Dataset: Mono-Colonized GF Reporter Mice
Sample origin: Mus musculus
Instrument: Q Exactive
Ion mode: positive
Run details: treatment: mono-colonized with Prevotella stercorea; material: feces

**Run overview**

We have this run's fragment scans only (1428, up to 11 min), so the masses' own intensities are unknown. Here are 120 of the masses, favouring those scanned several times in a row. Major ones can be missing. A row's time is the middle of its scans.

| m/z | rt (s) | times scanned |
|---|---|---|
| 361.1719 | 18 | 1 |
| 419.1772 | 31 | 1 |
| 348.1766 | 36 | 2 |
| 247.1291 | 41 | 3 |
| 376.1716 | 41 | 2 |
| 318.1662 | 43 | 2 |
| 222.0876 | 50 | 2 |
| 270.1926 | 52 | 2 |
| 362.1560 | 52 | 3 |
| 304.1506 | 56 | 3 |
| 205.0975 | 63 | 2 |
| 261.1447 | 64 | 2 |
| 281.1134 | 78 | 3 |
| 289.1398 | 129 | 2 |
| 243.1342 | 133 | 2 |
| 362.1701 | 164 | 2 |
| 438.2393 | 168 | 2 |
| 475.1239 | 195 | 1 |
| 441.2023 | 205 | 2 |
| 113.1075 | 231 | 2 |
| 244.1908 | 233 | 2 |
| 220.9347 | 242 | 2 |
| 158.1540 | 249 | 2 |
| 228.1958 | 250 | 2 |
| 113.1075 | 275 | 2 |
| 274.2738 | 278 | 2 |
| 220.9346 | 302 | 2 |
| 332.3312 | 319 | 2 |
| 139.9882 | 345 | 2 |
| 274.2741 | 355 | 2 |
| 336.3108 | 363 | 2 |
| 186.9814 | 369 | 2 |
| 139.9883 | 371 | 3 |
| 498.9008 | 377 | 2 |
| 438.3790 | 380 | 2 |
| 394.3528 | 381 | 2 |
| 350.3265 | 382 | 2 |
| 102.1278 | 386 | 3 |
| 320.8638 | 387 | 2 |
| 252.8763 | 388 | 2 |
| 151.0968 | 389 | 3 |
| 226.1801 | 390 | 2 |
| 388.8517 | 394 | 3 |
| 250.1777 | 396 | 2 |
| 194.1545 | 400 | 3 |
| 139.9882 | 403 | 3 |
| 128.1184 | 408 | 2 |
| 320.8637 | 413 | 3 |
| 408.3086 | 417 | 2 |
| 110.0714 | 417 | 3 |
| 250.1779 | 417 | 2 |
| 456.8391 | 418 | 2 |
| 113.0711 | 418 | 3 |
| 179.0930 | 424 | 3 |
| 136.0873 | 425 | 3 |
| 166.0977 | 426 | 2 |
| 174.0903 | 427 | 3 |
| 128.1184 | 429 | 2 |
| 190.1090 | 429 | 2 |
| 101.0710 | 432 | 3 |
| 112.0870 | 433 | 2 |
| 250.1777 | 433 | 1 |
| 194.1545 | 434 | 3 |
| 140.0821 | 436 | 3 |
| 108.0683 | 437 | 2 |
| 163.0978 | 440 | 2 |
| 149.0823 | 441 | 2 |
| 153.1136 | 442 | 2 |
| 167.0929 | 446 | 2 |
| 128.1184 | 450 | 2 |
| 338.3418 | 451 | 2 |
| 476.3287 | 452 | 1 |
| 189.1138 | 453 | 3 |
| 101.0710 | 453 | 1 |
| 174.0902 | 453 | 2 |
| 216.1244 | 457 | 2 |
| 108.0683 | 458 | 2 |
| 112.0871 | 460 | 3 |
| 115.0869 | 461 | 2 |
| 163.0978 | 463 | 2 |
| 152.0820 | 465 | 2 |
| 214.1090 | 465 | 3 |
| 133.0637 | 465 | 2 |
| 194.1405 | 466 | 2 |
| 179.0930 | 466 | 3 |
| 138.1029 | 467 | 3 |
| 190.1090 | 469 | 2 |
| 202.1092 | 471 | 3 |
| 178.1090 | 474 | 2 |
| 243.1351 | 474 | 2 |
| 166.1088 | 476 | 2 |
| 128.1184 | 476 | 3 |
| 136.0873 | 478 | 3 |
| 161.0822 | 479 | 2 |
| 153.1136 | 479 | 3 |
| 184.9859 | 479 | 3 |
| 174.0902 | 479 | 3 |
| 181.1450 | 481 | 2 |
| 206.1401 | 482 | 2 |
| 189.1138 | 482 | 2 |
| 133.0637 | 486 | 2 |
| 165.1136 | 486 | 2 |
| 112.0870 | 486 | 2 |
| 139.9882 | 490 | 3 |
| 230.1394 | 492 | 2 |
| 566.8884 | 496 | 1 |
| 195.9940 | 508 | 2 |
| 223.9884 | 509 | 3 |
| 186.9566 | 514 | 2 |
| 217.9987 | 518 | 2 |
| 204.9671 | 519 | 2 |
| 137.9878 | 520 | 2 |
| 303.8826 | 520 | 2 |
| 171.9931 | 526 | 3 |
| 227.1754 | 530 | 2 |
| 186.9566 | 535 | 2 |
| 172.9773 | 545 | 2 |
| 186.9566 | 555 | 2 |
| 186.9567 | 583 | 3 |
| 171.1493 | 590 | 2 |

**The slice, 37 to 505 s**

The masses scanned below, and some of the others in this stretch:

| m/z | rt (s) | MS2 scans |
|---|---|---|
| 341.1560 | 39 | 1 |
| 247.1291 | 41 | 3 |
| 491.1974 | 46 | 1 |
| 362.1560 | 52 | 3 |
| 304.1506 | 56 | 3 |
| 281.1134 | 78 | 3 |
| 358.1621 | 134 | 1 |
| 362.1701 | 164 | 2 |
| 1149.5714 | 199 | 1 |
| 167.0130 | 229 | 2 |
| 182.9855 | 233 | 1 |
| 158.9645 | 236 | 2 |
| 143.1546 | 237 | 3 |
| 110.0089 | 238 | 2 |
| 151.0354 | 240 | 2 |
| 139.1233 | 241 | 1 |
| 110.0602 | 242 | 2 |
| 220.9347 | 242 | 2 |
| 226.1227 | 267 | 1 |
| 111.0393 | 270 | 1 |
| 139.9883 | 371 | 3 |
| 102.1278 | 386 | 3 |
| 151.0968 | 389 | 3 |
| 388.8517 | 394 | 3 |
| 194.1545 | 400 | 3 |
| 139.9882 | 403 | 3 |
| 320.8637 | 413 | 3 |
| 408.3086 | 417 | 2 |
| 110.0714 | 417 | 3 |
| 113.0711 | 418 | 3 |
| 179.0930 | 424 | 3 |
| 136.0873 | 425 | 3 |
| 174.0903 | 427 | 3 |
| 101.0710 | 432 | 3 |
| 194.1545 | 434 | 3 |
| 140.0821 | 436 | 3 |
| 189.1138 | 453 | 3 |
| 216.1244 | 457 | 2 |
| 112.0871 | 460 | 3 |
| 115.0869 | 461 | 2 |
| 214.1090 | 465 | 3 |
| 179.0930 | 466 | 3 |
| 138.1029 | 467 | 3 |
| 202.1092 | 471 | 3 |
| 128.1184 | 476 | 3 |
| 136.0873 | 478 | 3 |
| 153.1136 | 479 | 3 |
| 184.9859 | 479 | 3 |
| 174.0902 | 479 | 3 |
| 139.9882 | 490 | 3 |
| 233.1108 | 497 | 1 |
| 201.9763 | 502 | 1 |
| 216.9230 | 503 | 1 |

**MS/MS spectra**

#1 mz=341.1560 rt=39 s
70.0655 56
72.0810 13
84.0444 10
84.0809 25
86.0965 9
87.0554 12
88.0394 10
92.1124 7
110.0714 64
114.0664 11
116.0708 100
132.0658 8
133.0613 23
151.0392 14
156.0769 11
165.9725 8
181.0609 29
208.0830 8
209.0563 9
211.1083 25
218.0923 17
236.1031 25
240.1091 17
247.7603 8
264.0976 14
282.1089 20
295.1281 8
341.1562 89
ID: By mass alone: 156.0769 C6H10N3O2+, 132.0658 C5H10NO3+, 116.0708 C5H10NO2+, 114.0664 C4H8N3O+, 110.0714 C5H8N3+, 88.0394 C3H6NO2+, 87.0554 C3H7N2O+, 86.0965 C5H12N+, 84.0809 C5H10N+, 84.0444 C4H6NO+, 72.0810 C4H10N+, 70.0655 C4H8N+. Possible markers: 110.0714 (histidine immonium), 84.0809 (lysine or pipecolate immonium), 70.0655 (proline immonium).

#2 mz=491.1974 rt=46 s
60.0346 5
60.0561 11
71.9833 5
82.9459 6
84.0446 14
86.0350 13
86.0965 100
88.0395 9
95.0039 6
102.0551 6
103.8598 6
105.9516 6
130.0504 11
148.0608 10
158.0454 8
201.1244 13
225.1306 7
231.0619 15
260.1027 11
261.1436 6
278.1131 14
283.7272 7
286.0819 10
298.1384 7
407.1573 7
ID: Ion C19H31N4O11+, likely [M+H]+ of C19H30N4O11; structure open.
Peak assignments: 84.0446 C4H6NO+; 86.0965 C5H12N+; 88.0395 C3H6NO2+; 102.0551 C4H8NO2+; 130.0504 C5H8NO3+; 148.0608 C5H10NO4+; 158.0454 C6H8NO4+; 201.1244 C9H17N2O3+; 231.0619 C8H11N2O6+; 260.1027 C13H14N3O3+; 261.1436 C11H21N2O5+; 278.1131 C13H16N3O4+
Chance of each structure for C19H30N4O11 [M+H]+: 0.14 CC(C)CC(NC(=O)C(CC(=O)O)NC(=O)C(N)CC(=O)O)C(=O)NC(CCC(=O)O)C(=O)O (in silico); 0.86 not listed

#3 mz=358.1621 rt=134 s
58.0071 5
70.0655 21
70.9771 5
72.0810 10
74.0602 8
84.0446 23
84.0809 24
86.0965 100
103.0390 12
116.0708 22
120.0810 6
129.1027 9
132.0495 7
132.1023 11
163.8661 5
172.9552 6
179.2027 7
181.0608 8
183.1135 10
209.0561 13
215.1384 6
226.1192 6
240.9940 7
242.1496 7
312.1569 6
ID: Ion C15H24N3O7+, likely [M+H]+ of C15H23N3O7; structure open.
Peak assignments: 70.0655 C4H8N+; 72.0810 C4H10N+; 74.0602 C3H8NO+; 84.0446 C4H6NO+; 84.0809 C5H10N+; 86.0965 C5H12N+; 103.0390 C4H7O3+; 116.0708 C5H10NO2+; 120.0810 C8H10N+; 129.1027 C6H13N2O+; 132.1023 C6H14NO2+; 181.0608 C8H9N2O3+; 183.1135 C9H15N2O2+; 209.0561 C9H9N2O4+; 215.1384 C10H19N2O3+; 226.1192 C10H16N3O3+; 242.1496 C11H20N3O3+; 312.1569 C14H22N3O5+

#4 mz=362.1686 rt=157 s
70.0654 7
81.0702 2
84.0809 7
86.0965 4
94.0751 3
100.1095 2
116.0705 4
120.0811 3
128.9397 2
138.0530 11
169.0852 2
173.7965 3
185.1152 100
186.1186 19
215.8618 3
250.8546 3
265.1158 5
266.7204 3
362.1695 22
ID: Tentatively CCC(C)C(NC(=O)C1CCC(=O)N1)C(=O)N1CCCC1C(=O)O or a related isomer (C16H25N3O5, [M+Na]+). Another ion of the same compound would help confirm this.
Peak assignments: 70.0654 C4H8N+; 84.0809 C5H10N+; 116.0705 C5H10NO2+; 138.0530 C5H9NNaO2+; 185.1152 C8H18NaO3+; 265.1158 C11H18N2NaO4+; 362.1695 precursor

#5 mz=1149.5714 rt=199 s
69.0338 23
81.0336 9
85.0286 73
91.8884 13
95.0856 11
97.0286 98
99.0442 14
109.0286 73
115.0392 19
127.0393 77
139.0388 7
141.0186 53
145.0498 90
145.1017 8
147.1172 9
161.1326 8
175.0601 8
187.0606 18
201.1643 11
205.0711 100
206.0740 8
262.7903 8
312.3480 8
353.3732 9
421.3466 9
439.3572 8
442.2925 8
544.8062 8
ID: Tentatively CC(=O)OC1CC(C)(C)CC2C3=CCC4C5(C)CCC(OC6OC(C(=O)O)C(O)C(OC7OCC(O)C(O)C7OC7OC(CO)C(O)C(O)C7O)C6OC6OC(CO)C(O)C(O)C6O)C(C)(C)C5CCC4(C)C3(C)CC(O)C12CO or a related isomer (C55H88O25, [M+H]+).
Peak assignments: 69.0338 C4H5O+; 81.0336 C5H5O+; 85.0286 C4H5O2+; 95.0856 C7H11+; 97.0286 C5H5O2+; 99.0442 C5H7O2+; 109.0286 C6H5O2+; 115.0392 C5H7O3+; 127.0393 C6H7O3+; 139.0388 C7H7O3+; 141.0186 C6H5O4+; 145.0498 C6H9O4+; 145.1017 C11H13+; 147.1172 C11H15+; 161.1326 C12H17+; 175.0601 C7H11O5+; 187.0606 C8H11O5+; 201.1643 C15H21+; 205.0711 C8H13O6+; 421.3466 C30H45O+; 439.3572 C30H47O2+

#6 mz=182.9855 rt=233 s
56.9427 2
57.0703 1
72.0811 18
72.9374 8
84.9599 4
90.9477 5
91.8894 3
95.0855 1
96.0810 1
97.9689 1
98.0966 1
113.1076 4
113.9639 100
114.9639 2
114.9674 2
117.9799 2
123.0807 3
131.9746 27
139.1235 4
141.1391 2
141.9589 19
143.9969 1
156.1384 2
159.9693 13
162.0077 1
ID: Likely inorganic or metal-containing ion.

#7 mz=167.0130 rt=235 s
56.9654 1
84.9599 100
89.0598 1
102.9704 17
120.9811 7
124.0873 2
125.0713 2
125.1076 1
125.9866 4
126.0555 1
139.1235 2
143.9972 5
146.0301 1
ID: Likely inorganic or metal-containing ion.

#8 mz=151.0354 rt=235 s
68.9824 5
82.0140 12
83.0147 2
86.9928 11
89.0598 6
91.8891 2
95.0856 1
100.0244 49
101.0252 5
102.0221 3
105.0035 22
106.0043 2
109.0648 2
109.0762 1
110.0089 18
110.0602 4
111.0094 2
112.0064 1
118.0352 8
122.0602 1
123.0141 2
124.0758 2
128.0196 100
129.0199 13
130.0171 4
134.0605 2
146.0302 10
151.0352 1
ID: Probably not a sample metabolite as such: magnesium adduct ion, MgC5H7N2O2+.

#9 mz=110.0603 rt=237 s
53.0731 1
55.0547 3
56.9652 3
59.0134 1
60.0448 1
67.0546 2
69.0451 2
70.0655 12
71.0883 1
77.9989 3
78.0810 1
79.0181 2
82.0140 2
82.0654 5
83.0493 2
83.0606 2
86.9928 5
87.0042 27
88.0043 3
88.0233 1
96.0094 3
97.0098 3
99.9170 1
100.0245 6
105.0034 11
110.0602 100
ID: Tentative composition C6H8NO+.

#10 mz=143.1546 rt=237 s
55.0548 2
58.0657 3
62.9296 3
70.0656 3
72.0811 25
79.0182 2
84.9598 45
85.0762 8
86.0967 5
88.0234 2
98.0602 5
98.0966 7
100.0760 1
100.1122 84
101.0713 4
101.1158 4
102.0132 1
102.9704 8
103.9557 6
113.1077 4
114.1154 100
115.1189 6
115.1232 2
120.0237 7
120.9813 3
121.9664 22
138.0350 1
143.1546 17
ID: Ion C8H19N2+, likely [M+H]+ of C8H18N2; structure open.
Peak assignments: 72.0811 C4H10N+; 85.0762 C4H9N2+; 86.0967 C5H12N+; 98.0966 C6H12N+; 100.1122 C6H14N+; 143.1546 precursor

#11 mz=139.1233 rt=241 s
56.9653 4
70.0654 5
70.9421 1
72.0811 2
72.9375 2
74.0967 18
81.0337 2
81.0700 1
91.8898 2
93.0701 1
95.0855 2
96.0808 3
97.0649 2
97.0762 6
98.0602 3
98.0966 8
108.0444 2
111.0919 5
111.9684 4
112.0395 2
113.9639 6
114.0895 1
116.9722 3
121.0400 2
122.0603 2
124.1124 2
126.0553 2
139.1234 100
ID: Tentative composition C8H15N2+. The call may need more than this one scan.
Peak assignments: 70.0654 C4H8N+; 72.0811 C4H10N+; 74.0967 C4H12N+; 81.0700 C6H9+; 93.0701 C7H9+; 95.0855 C7H11+; 96.0808 C6H10N+; 97.0762 C5H9N2+; 98.0966 C6H12N+; 111.0919 C6H11N2+; 139.1234 precursor

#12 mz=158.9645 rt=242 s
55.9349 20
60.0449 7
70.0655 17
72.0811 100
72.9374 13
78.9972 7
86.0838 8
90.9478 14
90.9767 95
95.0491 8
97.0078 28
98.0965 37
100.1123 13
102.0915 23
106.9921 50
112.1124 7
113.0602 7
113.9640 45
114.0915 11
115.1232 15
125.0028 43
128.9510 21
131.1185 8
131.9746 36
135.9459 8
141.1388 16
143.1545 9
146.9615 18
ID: Unknown.

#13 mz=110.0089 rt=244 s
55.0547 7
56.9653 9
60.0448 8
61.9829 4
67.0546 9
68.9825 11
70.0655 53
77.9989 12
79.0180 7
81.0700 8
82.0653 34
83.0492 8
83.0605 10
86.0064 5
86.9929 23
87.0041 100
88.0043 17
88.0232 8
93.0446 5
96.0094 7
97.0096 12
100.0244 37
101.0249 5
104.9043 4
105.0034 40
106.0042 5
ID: Probably not a sample metabolite as such: magnesium adduct ion, MgC3H4NO2+.

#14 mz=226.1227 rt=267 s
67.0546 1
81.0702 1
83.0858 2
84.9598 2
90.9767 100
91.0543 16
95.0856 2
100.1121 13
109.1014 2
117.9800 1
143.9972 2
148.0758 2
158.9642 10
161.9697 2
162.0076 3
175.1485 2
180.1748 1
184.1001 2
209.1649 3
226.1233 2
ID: Tentative composition C15H16NO+. Some main peaks are unassigned, so the spectrum may be mixed.

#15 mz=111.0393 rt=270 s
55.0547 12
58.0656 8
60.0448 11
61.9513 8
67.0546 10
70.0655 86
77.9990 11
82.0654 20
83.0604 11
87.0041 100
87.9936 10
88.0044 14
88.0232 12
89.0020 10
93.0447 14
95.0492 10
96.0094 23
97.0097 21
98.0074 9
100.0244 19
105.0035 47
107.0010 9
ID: By mass alone: 60.0448 C2H6NO+.

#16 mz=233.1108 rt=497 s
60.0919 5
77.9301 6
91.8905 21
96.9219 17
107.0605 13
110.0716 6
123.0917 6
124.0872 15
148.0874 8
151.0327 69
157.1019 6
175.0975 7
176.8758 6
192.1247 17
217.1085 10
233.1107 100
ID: Candidate ion formulas, none certain: C13H17N2S+, score 0.18. By mass alone: 157.1019 C12H13+, 124.0872 C6H10N3+, 123.0917 C7H11N2+, 107.0605 C6H7N2+.

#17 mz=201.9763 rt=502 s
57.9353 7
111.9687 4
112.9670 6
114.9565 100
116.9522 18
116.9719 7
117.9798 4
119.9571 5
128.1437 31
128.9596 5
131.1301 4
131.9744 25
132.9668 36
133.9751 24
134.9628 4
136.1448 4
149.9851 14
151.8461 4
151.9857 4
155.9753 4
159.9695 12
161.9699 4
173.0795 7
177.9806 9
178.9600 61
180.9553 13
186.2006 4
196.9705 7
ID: Likely inorganic or metal-containing ion.

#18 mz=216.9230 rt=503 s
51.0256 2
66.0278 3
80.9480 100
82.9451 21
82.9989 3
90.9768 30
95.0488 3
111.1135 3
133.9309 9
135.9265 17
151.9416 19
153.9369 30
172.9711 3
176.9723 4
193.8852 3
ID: Probably not a sample metabolite as such: salt cluster ion, C2O2ClF3Na3+.

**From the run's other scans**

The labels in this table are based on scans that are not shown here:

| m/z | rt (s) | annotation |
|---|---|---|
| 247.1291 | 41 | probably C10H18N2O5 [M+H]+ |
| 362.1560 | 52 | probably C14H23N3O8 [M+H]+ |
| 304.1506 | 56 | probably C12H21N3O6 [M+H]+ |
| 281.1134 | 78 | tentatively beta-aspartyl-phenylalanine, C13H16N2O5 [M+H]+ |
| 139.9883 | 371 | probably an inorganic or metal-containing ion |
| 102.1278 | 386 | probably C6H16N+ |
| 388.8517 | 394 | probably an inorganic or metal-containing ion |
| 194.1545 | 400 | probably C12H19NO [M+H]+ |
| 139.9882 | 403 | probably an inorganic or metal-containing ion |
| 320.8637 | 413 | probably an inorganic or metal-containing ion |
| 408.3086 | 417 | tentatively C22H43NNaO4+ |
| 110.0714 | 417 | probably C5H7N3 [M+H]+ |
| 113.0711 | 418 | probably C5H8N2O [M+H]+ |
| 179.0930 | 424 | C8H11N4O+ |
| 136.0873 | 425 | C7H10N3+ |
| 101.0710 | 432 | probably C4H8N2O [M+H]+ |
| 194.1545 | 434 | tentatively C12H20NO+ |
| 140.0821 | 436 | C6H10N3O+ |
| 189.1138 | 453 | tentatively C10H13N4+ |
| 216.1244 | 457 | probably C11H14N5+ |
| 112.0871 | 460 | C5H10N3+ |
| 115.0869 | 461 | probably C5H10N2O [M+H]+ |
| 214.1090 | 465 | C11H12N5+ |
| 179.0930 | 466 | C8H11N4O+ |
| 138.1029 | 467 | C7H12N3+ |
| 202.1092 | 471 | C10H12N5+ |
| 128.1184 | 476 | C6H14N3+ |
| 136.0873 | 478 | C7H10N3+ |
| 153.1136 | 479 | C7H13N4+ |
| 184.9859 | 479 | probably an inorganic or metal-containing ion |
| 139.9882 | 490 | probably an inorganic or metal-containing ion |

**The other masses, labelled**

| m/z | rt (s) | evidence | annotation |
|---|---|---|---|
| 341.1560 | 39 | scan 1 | not assigned |
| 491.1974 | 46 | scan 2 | probably C19H30N4O11 [M+H]+ |
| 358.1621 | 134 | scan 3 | probably C15H23N3O7 [M+H]+ |
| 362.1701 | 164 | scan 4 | tentatively CCC(C)C(NC(=O)C1CCC(=O)N1)C(=O)N1CCCC1C(=O)O or an isomer, C16H25N3O5 [M+Na]+ |
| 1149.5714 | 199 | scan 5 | tentatively CC(=O)OC1CC(C)(C)CC2C3=CCC4C5(C)CCC(OC6OC(C(=O)O)C(O)C(OC7OCC(O)C(O)C7OC7OC(CO)C(O)C(O)C7O)C6OC6OC(CO)C(O)C(O)C6O)C(C)(C)C5CCC4(C)C3(C)CC(O)C12CO or an isomer, C55H88O25 [M+H]+ |
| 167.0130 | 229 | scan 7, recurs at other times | probably an inorganic or metal-containing ion (perhaps background, or a peak's tail) |
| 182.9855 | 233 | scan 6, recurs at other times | probably an inorganic or metal-containing ion (perhaps background, or a peak's tail) |
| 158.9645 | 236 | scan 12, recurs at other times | not assigned (perhaps background, or a peak's tail) |
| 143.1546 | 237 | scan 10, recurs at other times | probably C8H18N2 [M+H]+ (perhaps background, or a peak's tail) |
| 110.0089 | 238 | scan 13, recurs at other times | probably a magnesium adduct ion (perhaps background, or a peak's tail) |
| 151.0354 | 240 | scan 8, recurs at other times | probably a magnesium adduct ion (perhaps background, or a peak's tail) |
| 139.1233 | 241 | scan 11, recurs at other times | tentatively C8H15N2+ (perhaps background, or a peak's tail) |
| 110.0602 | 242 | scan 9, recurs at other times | tentatively C6H8NO+ (perhaps background, or a peak's tail) |
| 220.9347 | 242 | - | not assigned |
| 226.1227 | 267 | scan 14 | tentatively C15H16NO+ (the spectrum may be mixed) |
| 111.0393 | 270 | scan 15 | not assigned |
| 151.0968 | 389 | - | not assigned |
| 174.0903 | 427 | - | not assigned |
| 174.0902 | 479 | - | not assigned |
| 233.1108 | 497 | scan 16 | not assigned |
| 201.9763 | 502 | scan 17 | probably an inorganic or metal-containing ion |
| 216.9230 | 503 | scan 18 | probably a salt cluster ion |